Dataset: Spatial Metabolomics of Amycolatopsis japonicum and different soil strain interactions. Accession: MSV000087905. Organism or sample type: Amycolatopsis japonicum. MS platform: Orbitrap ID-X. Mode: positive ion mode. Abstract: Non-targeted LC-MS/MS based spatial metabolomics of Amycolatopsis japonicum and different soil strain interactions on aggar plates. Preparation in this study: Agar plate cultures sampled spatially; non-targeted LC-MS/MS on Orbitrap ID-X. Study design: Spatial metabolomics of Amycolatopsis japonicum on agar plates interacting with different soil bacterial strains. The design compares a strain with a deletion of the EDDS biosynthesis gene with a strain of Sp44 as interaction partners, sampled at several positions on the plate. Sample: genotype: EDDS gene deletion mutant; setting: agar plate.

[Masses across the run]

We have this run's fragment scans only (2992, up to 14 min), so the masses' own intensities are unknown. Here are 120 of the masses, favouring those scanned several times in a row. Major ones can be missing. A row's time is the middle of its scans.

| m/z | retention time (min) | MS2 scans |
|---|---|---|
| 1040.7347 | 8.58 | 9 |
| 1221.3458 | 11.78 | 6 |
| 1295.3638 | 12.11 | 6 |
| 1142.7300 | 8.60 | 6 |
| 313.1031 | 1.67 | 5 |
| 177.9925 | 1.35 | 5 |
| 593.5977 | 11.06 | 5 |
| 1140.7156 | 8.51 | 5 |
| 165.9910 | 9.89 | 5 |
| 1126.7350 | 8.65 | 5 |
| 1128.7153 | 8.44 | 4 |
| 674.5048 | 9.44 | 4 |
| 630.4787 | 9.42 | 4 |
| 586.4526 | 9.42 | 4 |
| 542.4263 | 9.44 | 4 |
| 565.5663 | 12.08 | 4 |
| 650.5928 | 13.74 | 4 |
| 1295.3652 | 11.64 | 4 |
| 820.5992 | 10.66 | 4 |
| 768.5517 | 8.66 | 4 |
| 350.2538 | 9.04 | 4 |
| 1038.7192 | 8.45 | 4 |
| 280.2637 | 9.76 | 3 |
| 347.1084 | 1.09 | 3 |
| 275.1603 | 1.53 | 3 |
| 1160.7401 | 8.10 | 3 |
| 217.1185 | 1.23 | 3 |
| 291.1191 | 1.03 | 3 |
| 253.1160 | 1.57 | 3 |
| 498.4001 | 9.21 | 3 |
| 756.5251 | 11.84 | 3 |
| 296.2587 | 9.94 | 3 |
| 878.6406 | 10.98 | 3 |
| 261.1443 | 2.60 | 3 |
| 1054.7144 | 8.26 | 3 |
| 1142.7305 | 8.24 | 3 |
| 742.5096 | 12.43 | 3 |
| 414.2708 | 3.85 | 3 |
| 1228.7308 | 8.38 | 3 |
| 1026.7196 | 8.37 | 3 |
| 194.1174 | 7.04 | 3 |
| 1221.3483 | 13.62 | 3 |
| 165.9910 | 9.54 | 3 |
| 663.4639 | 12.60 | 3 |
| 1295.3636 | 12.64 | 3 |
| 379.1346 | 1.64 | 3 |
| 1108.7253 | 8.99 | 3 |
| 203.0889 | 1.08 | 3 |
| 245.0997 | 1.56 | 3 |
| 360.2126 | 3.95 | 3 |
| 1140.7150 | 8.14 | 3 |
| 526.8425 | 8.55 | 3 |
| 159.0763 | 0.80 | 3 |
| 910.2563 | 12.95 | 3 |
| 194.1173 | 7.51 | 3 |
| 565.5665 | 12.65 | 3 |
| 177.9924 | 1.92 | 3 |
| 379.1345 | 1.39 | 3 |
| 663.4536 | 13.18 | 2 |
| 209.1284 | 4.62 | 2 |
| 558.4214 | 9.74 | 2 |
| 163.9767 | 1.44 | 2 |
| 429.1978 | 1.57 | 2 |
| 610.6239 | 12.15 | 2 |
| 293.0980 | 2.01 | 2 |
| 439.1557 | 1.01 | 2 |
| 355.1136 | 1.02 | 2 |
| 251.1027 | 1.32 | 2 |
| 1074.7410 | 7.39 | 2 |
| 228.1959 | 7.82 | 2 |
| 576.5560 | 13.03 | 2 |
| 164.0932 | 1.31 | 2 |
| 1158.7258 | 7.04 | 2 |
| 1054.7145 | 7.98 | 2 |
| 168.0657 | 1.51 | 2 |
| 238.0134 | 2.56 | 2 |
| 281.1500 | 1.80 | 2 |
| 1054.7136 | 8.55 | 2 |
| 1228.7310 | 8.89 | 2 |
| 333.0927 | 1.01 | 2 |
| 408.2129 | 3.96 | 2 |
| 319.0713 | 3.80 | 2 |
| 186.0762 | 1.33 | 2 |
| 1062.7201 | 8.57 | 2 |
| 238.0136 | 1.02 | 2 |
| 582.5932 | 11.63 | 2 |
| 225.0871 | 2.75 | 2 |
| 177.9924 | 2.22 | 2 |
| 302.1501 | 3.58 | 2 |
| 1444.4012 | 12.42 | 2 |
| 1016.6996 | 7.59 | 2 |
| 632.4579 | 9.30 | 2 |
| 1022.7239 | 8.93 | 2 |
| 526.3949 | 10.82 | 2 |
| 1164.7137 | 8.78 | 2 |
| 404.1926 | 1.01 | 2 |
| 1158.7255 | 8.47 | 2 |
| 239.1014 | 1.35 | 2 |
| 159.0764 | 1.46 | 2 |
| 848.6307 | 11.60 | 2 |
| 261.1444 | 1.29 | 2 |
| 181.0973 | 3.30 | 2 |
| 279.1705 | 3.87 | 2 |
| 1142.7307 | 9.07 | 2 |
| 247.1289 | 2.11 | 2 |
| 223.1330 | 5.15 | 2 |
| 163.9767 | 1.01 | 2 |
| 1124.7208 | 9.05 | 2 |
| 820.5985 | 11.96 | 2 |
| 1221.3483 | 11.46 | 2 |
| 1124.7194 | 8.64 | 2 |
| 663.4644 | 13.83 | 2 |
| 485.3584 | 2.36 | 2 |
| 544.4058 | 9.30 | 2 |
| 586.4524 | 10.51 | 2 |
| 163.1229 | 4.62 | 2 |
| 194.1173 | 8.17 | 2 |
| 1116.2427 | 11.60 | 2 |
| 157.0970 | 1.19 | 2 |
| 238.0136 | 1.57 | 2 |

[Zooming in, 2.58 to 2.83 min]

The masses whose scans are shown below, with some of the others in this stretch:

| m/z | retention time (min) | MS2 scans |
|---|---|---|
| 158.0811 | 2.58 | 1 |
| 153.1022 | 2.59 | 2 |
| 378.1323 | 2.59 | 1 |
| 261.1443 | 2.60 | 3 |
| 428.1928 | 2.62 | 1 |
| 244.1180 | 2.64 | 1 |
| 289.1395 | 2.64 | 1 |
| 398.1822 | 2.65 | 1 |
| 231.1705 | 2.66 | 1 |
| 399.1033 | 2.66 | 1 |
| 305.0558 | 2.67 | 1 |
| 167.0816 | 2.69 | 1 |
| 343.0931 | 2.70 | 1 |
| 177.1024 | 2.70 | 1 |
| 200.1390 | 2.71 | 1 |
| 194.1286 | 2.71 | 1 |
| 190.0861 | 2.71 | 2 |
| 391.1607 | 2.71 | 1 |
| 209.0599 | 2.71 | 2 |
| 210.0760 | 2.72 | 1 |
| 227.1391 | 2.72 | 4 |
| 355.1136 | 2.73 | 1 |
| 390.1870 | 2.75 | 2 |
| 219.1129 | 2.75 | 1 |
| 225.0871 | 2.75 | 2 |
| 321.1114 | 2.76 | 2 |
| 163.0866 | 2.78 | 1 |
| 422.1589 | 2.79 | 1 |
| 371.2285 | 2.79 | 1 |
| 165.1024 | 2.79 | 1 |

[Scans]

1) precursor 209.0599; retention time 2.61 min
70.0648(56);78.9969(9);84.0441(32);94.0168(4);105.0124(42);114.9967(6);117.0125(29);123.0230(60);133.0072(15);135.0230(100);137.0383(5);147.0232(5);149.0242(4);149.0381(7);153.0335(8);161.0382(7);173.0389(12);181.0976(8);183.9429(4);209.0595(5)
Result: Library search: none. No formula scored well. Losses from the precursor: 2 H2O to 173.0389. Low-mass fragments fit 84.0441 C4H6NO+, 70.0648 C4H8N+.

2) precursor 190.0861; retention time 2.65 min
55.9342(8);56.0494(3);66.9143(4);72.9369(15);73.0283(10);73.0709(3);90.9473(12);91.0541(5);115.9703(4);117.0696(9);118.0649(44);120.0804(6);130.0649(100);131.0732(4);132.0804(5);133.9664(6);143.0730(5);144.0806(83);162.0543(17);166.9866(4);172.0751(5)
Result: Ion C11H12NO2+, likely [M+H]+ of C11H11NO2; structure open. (p = 0.87). Class: Indoles and derivatives.
Possible structures for C11H11NO2 [M+H]+ (probability): 2-hydroxy-3-(1H-indol-3-yl)propanal, O=CC(O)Cc1c[nH]c2ccccc12: 0.22; 2-hydroxy-3-(1H-indol-2-yl)propanal, O=CC(O)Cc1cc2ccccc2[nH]1: 0.05; other: 0.73
Annotated peaks: 172.0751 C11H10NO+ (H2O lost); 162.0543 C9H8NO2+ (C2H4 lost); 144.0806 C10H10N+ (CH2O2 lost); 132.0804 C9H10N+ (C2H2O2 lost); 130.0649 C9H8N+ (C2H4O2 lost); 120.0804 C8H10N+ (C3H2O2 lost); 118.0649 C8H8N+ (C3H4O2 lost); 117.0696 C9H9+ (C2H3NO2 lost); 91.0541 C7H7+ (C4H5NO2 lost); 73.0283 C3H5O2+ (C8H7N lost)

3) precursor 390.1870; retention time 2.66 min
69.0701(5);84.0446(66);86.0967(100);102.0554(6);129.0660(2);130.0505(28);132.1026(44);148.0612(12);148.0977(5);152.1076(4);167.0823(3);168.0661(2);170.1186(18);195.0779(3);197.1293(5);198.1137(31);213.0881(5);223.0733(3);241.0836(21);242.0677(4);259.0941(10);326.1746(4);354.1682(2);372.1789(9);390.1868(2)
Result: Tentatively Glu-Glu-Leu, CC(C)CC(NC(=O)C(CCC(=O)O)NC(=O)C(N)CCC(=O)O)C(=O)O or a related isomer (C16H27N3O8, [M+H]+). (p = 0.52). Class: Polypeptides. A better scan would help confirm this.
Possible structures for C16H27N3O8 [M+H]+ (probability): Glu-Glu-Leu, CC(C)CC(NC(=O)C(CCC(=O)O)NC(=O)C(N)CCC(=O)O)C(=O)O: 0.27; Glu-Glu-Ile, CCC(C)C(NC(=O)C(CCC(=O)O)NC(=O)C(N)CCC(=O)O)C(=O)O: 0.05; other: 0.68
Annotated peaks: 390.1868 C16H28N3O8+ (precursor); 241.0836 C13H11N3O2+•; 130.0505 C5H8NO3+; 102.0554 C4H8NO2+; 86.0967 C5H12N+; 84.0446 C4H6NO+; 69.0701 C5H9+

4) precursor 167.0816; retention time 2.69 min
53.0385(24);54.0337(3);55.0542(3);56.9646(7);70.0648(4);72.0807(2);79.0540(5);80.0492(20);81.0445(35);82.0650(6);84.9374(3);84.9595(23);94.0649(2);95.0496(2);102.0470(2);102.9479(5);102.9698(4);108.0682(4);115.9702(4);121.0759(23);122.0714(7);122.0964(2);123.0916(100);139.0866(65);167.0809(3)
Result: Ion C8H11N2O2+, likely [M+H]+ of C8H10N2O2; structure open. (p = 0.96). Class: Diazines.
Possible structures for C8H10N2O2 [M+H]+ (probability): Cc1nc(C)c(C(=O)O)nc1C: 0.36; 2-(2,5-dimethylpyrimidin-4-yl)acetic acid, Cc1ncc(C)c(CC(=O)O)n1: 0.04; 2-(3,6-dimethylpyrazin-2-yl)acetic acid, Cc1cnc(C)c(CC(=O)O)n1: 0.04; other: 0.56
Annotated peaks: 167.0809 C8H11N2O2+ (precursor); 139.0866 C7H11N2O+ (CO lost); 123.0916 C7H11N2+ (CO2 lost); 121.0759 C7H9N2+ (CH2O2 lost); 82.0650 C5H8N+ (C3H3NO2 lost); 81.0445 C4H5N2+ (C4H6O2 lost); 80.0492 C5H6N+ (C3H5NO2 lost); 79.0540 C6H7+ (C2H4N2O2 lost); 70.0648 C4H8N+ (C4H3NO2 lost); 53.0385 C4H5+ (C4H6N2O2 lost)

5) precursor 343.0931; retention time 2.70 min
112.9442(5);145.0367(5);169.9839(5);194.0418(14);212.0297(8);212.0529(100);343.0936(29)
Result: Ion C12H20N2NaO6S+, likely [M+Na]+ of C12H20N2O6S; structure open. (p = 0.95). Class: Carboxylic acids and derivatives.
Possible structures for C12H20N2O6S [M+Na]+ (probability): CSCCC(NC(=O)CCC(NC(C)=O)C(=O)O)C(=O)O (in silico): 0.20; CSCCC(NC(=O)C(CCC(=O)O)NC(C)=O)C(=O)O (in silico): 0.03; other: 0.77
Annotated peaks: 343.0936 C12H20N2NaO6S+ (precursor); 212.0529 C7H11NNaO5+ (C5H9NOS lost); 194.0418 C7H9NNaO4+ (C5H11NO2S lost); 145.0367 C6H6N2NaO+ (C6H14O5S lost)

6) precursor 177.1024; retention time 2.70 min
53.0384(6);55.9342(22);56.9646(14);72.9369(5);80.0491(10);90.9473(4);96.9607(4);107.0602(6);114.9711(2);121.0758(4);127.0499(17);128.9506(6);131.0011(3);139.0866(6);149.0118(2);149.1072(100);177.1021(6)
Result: Ion formula probably C10H13N2O+. (p = 0.73).
Annotated peaks: 177.1021 C10H13N2O+ (precursor); 149.1072 C9H13N2+ (CO lost); 139.0866 C7H11N2O+ (C3H2 lost); 121.0758 C7H9N2+ (C3H4O lost); 107.0602 C6H7N2+ (C4H6O lost); 80.0491 C5H6N+ (C5H7NO lost); 53.0384 C4H5+ (C6H8N2O lost)

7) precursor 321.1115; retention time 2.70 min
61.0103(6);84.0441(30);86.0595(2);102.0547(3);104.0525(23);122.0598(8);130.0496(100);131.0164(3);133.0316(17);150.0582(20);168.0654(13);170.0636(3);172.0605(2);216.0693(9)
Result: Elutes with scan 5, and together they fit one molecule, C12H20N2O6S, as [M+Na]+ there and [M+H]+ here. That would make the ion C12H21N2O6S+.
Possible structures for C12H20N2O6S [M+H]+ (probability): CSCCC(NC(=O)CCC(NC(C)=O)C(=O)O)C(=O)O (in silico): 0.22; other: 0.78
Annotated peaks: 216.0693 C9H14NO3S+ (C3H7NO3 lost); 168.0654 C8H10NO3+ (C4H11NO3S lost); 150.0582 C5H12NO2S+ (C7H9NO4 lost); 133.0316 C5H9O2S+ (C7H12N2O4 lost); 130.0496 C5H8NO3+ (C7H13NO3S lost); 122.0598 C7H8NO+ (C5H13NO5S lost); 104.0525 C4H10NS+; 84.0441 C4H6NO+; 61.0103 C2H5S+

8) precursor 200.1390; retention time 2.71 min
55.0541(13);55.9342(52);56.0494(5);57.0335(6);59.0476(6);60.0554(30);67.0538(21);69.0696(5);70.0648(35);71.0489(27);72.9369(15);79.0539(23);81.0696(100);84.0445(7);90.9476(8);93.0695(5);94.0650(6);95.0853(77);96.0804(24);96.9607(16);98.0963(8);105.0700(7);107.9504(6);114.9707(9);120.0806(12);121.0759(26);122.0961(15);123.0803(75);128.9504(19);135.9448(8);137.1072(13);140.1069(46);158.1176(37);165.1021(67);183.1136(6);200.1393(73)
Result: Ion formula probably C9H18N3O2+. This spectrum alone may not be enough to confirm it. (p = 0.73).
Annotated peaks: 200.1393 C9H18N3O2+ (precursor); 165.1021 C9H13N2O+ (H2O + NH3 lost); 158.1176 C8H16NO2+ (CH2N2 lost); 140.1069 C8H14NO+ (CH4N2O lost); 137.1072 C8H13N2+ (CH5NO2 lost); 123.0803 C8H11O+ (CH7N3O lost); 122.0961 C8H12N+ (CH6N2O2 lost); 121.0759 C7H9N2+; 120.0806 C8H10N+; 105.0700 C8H9+; 98.0963 C6H12N+ (C3H6N2O2 lost); 96.0804 C6H10N+ (C3H8N2O2 lost); 95.0853 C7H11+ (C2H7N3O2 lost); 94.0650 C6H8N+ (C3H10N2O2 lost); 93.0695 C7H9+ (C2H9N3O2 lost); 84.0445 C4H6NO+ (C5H12N2O lost); 81.0696 C6H9+ (C3H9N3O2 lost); 79.0539 C6H7+ (C3H11N3O2 lost); 71.0489 C4H7O+ (C5H11N3O lost); 70.0648 C4H8N+ (C5H10N2O2 lost); 69.0696 C5H9+ (C4H9N3O2 lost); 67.0538 C5H7+ (C4H11N3O2 lost); 57.0335 C3H5O+ (C6H13N3O lost); 56.0494 C3H6N+ (C6H12N2O2 lost); 55.0541 C4H7+ (C5H11N3O2 lost)

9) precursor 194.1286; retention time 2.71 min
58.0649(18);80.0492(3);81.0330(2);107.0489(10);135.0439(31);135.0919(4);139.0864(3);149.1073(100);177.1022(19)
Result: Ion C10H16N3O+, likely [M+H]+ of C10H15N3O; structure open. (p = 0.92).
Annotated peaks: 177.1022 C10H13N2O+ (NH3 lost); 149.1073 C9H13N2+ (CH3NO lost); 135.0919 C8H11N2+ (C2H5NO lost); 107.0489 C7H7O+ (C3H9N3 lost); 58.0649 C3H8N+ (C7H8N2O lost)

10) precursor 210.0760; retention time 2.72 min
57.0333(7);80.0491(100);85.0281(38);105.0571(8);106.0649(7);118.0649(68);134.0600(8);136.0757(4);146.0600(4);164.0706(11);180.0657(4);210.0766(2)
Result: The ion is C10H12NO4+. (p = 1.00).
Annotated peaks: 210.0766 C10H12NO4+ (precursor); 180.0657 C9H10NO3+ (CH2O lost); 164.0706 C9H10NO2+ (CH2O2 lost); 146.0600 C9H8NO+ (CH2O2 + H2O lost); 134.0600 C8H8NO+ (C2H4O3 lost); 118.0649 C8H8N+ (C2H4O4 lost); 106.0649 C7H8N+ (C3H4O4 lost); 85.0281 C4H5O2+ (C6H7NO2 lost); 80.0491 C5H6N+ (C5H6O4 lost); 57.0333 C3H5O+ (C7H7NO3 lost)

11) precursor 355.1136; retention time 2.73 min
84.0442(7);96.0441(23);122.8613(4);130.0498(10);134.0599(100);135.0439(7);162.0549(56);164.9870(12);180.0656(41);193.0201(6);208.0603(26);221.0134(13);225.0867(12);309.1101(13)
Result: Ion formula probably C15H19N2O8+. (p = 0.63).
Annotated peaks: 225.0867 C10H13N2O4+ (C5H6O4 lost); 208.0603 C10H10NO4+ (C5H9NO4 lost); 180.0656 C9H10NO3+ (C6H9NO5 lost); 162.0549 C9H8NO2+ (C6H11NO6 lost); 135.0439 C8H7O2+; 134.0599 C8H8NO+; 130.0498 C5H8NO3+; 96.0441 C5H6NO+; 84.0442 C4H6NO+

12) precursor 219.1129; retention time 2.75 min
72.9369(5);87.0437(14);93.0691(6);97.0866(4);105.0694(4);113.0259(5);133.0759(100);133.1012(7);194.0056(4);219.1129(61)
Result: The ion is C12H15N2O2+. (p = 0.97). Class: Benzimidazoles.
Possible structures for C12H14N2O2 [M+H]+ (probability): 4-(2-methylbenzimidazol-1-yl)butanoic acid, Cc1nc2ccccc2n1CCCC(=O)O: 0.32; 3-(2-methylbenzimidazol-1-yl)butanoic acid, Cc1nc2ccccc2n1C(C)CC(=O)O: 0.10; 2-methyl-3-(2-methylbenzimidazol-1-yl)propanoic acid, Cc1nc2ccccc2n1CC(C)C(=O)O: 0.06; 2-methyl-2-(2-methylbenzimidazol-1-yl)propanoic acid, Cc1nc2ccccc2n1C(C)(C)C(=O)O: 0.04; other: 0.48
Annotated peaks: 219.1129 C12H15N2O2+ (precursor); 133.1012 C10H13+ (C2H2N2O2 lost); 133.0759 C8H9N2+ (C4H6O2 lost); 105.0694 C8H9+ (C4H6N2O2 lost); 93.0691 C7H9+ (C5H6N2O2 lost); 87.0437 C4H7O2+ (C8H8N2 lost)

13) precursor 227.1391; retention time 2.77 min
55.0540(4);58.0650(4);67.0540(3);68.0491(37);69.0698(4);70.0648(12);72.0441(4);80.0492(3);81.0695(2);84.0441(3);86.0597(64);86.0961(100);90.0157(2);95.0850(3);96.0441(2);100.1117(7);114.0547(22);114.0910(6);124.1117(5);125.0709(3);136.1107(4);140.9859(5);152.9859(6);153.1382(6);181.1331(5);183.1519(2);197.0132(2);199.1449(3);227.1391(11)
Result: Tentative: cyclo(L-Leu-L-4-Hyp) (C11H18N2O3, [M+H]+), C1(CC(C)C)NC(=O)C2CC(O)CN2C1=O, or a close isomer. Compound class: Organic acids and derivatives > Carboxylic acids and derivatives.
Annotated peaks: 227.1391 C11H19N2O3+ (precursor); 181.1331 C10H17N2O+ (CH2O2 lost); 153.1382 C9H17N2+ (C2H2O3 lost); 124.1117 C8H14N+ (C3H5NO3 lost); 114.0910 C6H12NO+ (C5H7NO2 lost); 114.0547 C5H8NO2+ (C6H11NO lost); 96.0441 C5H6NO+ (C6H13NO2 lost); 86.0961 C5H12N+ (C6H7NO3 lost); 86.0597 C4H8NO+ (C7H11NO2 lost); 81.0695 C6H9+ (C5H10N2O3 lost); 80.0492 C5H6N+ (C6H13NO3 lost); 72.0441 C3H6NO+ (C8H13NO2 lost); 70.0648 C4H8N+ (C7H11NO3 lost); 69.0698 C5H9+ (C6H10N2O3 lost); 68.0491 C4H6N+ (C7H13NO3 lost); 67.0540 C5H7+ (C6H12N2O3 lost); 58.0650 C3H8N+ (C8H11NO3 lost)

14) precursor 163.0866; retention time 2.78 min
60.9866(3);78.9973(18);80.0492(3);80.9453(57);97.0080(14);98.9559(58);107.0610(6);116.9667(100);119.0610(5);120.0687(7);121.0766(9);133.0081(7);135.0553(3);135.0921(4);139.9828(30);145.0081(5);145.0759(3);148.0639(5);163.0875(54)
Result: Ion formula probably C9H11N2O+. This spectrum alone may not be enough to confirm it. Some main peaks are unassigned, so the spectrum may be mixed.

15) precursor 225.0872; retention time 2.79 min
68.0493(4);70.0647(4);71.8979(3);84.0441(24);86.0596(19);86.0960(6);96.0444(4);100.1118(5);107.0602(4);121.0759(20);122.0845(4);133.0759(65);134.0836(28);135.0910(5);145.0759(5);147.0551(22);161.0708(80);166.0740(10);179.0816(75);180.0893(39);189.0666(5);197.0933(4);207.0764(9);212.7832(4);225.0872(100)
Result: Ion C10H13N2O4+, likely [M+H]+ of C10H12N2O4; structure open. (p = 0.90).
Possible structures for C10H12N2O4 [M+H]+ (probability): 3-[5-(2-carboxyethyl)pyrazin-2-yl]propanoic acid, O=C(O)CCc1cnc(CCC(=O)O)cn1: 0.41; other: 0.59
Annotated peaks: 225.0872 C10H13N2O4+ (precursor); 207.0764 C10H11N2O3+ (H2O lost); 180.0893 C9H12N2O2+•; 179.0816 C9H11N2O2+ (CH2O2 lost); 166.0740 C8H10N2O2+•; 161.0708 C9H9N2O+ (CH2O2 + H2O lost); 147.0551 C8H7N2O+ (C2H6O3 lost); 145.0759 C9H9N2+ (CH4O4 lost); 135.0910 C8H11N2+ (C2H2O4 lost); 134.0836 C8H10N2+•; 133.0759 C8H9N2+ (C2H4O4 lost); 121.0759 C7H9N2+ (C3H4O4 lost); 107.0602 C6H7N2+ (C4H6O4 lost); 96.0444 C5H6NO+ (C5H7NO3 lost); 86.0596 C4H8NO+ (C6H5NO3 lost); 84.0441 C4H6NO+ (C6H7NO3 lost); 70.0647 C4H8N+ (C6H5NO4 lost); 68.0493 C4H6N+ (C6H7NO4 lost)

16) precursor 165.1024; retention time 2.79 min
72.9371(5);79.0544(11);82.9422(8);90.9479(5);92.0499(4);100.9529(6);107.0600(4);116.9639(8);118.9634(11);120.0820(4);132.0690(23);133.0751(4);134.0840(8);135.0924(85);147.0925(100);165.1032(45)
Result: Ion formula probably C9H13N2O+. This spectrum alone may not be enough to confirm it.

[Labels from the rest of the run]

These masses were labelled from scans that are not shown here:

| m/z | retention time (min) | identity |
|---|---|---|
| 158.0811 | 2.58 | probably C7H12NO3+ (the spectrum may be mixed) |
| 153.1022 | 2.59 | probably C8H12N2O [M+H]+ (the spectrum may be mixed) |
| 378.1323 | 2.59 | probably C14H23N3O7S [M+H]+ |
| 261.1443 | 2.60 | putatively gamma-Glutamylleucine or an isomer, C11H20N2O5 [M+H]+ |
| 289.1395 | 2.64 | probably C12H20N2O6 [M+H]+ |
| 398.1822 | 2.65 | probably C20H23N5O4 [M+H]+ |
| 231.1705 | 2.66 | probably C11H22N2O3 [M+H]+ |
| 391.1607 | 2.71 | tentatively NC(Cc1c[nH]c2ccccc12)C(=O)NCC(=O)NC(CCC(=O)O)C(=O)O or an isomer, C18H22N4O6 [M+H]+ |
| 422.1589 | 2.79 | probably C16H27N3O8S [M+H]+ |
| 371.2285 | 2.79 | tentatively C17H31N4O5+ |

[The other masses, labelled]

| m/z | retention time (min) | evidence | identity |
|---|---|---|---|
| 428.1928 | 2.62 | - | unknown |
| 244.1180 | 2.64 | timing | probably [M+H-NH3]+ of the molecule that gives 261.1443 (putatively gamma-Glutamylleucine or an isomer) |
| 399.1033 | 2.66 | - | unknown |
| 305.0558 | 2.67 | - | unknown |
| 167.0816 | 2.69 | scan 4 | probably C8H10N2O2 [M+H]+ |
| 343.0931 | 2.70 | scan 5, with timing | probably [M+Na]+ of the molecule that gives 321.1114 (C12H20N2O6S) |
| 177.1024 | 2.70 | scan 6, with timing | probably [M+H-NH3]+ of the molecule that gives 194.1286 (C10H15N3O) |
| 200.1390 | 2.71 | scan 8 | tentatively C9H18N3O2+ |
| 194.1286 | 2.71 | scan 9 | probably C10H15N3O [M+H]+ |
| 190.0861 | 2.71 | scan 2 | probably C11H11NO2 [M+H]+ |
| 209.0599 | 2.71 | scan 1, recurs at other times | unknown (perhaps background, or a peak's tail) |
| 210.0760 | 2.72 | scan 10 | C10H12NO4+ |
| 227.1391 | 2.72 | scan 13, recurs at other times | tentatively cyclo(L-Leu-L-4-Hyp) or an isomer, C11H18N2O3 [M+H]+ (perhaps background, or a peak's tail) |
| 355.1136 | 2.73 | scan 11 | tentatively C15H19N2O8+ |
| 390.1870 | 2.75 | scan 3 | tentatively Glu-Glu-Leu or an isomer, C16H27N3O8 [M+H]+ |
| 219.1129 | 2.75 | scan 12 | C12H15N2O2+ |
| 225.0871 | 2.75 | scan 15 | probably C10H12N2O4 [M+H]+ |
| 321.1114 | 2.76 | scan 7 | probably C12H20N2O6S [M+H]+ |
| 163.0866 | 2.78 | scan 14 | tentatively C9H11N2O+ (the spectrum may be mixed) |
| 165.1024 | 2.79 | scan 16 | tentatively C9H13N2O+ |

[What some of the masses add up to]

- At 2.60 min, 2 masses probably come from one molecule, putatively gamma-Glutamylleucine or an isomer (C11H20N2O5): 261.1443 [M+H]+ and 244.1180 [M+H-NH3]+.
- At 2.71 min, 2 masses probably come from one molecule, C10H15N3O: 194.1286 [M+H]+ and 177.1024 [M+H-NH3]+.
- At 2.76 min, 2 masses probably come from one molecule, C12H20N2O6S: 321.1114 [M+H]+ and 343.0931 [M+Na]+.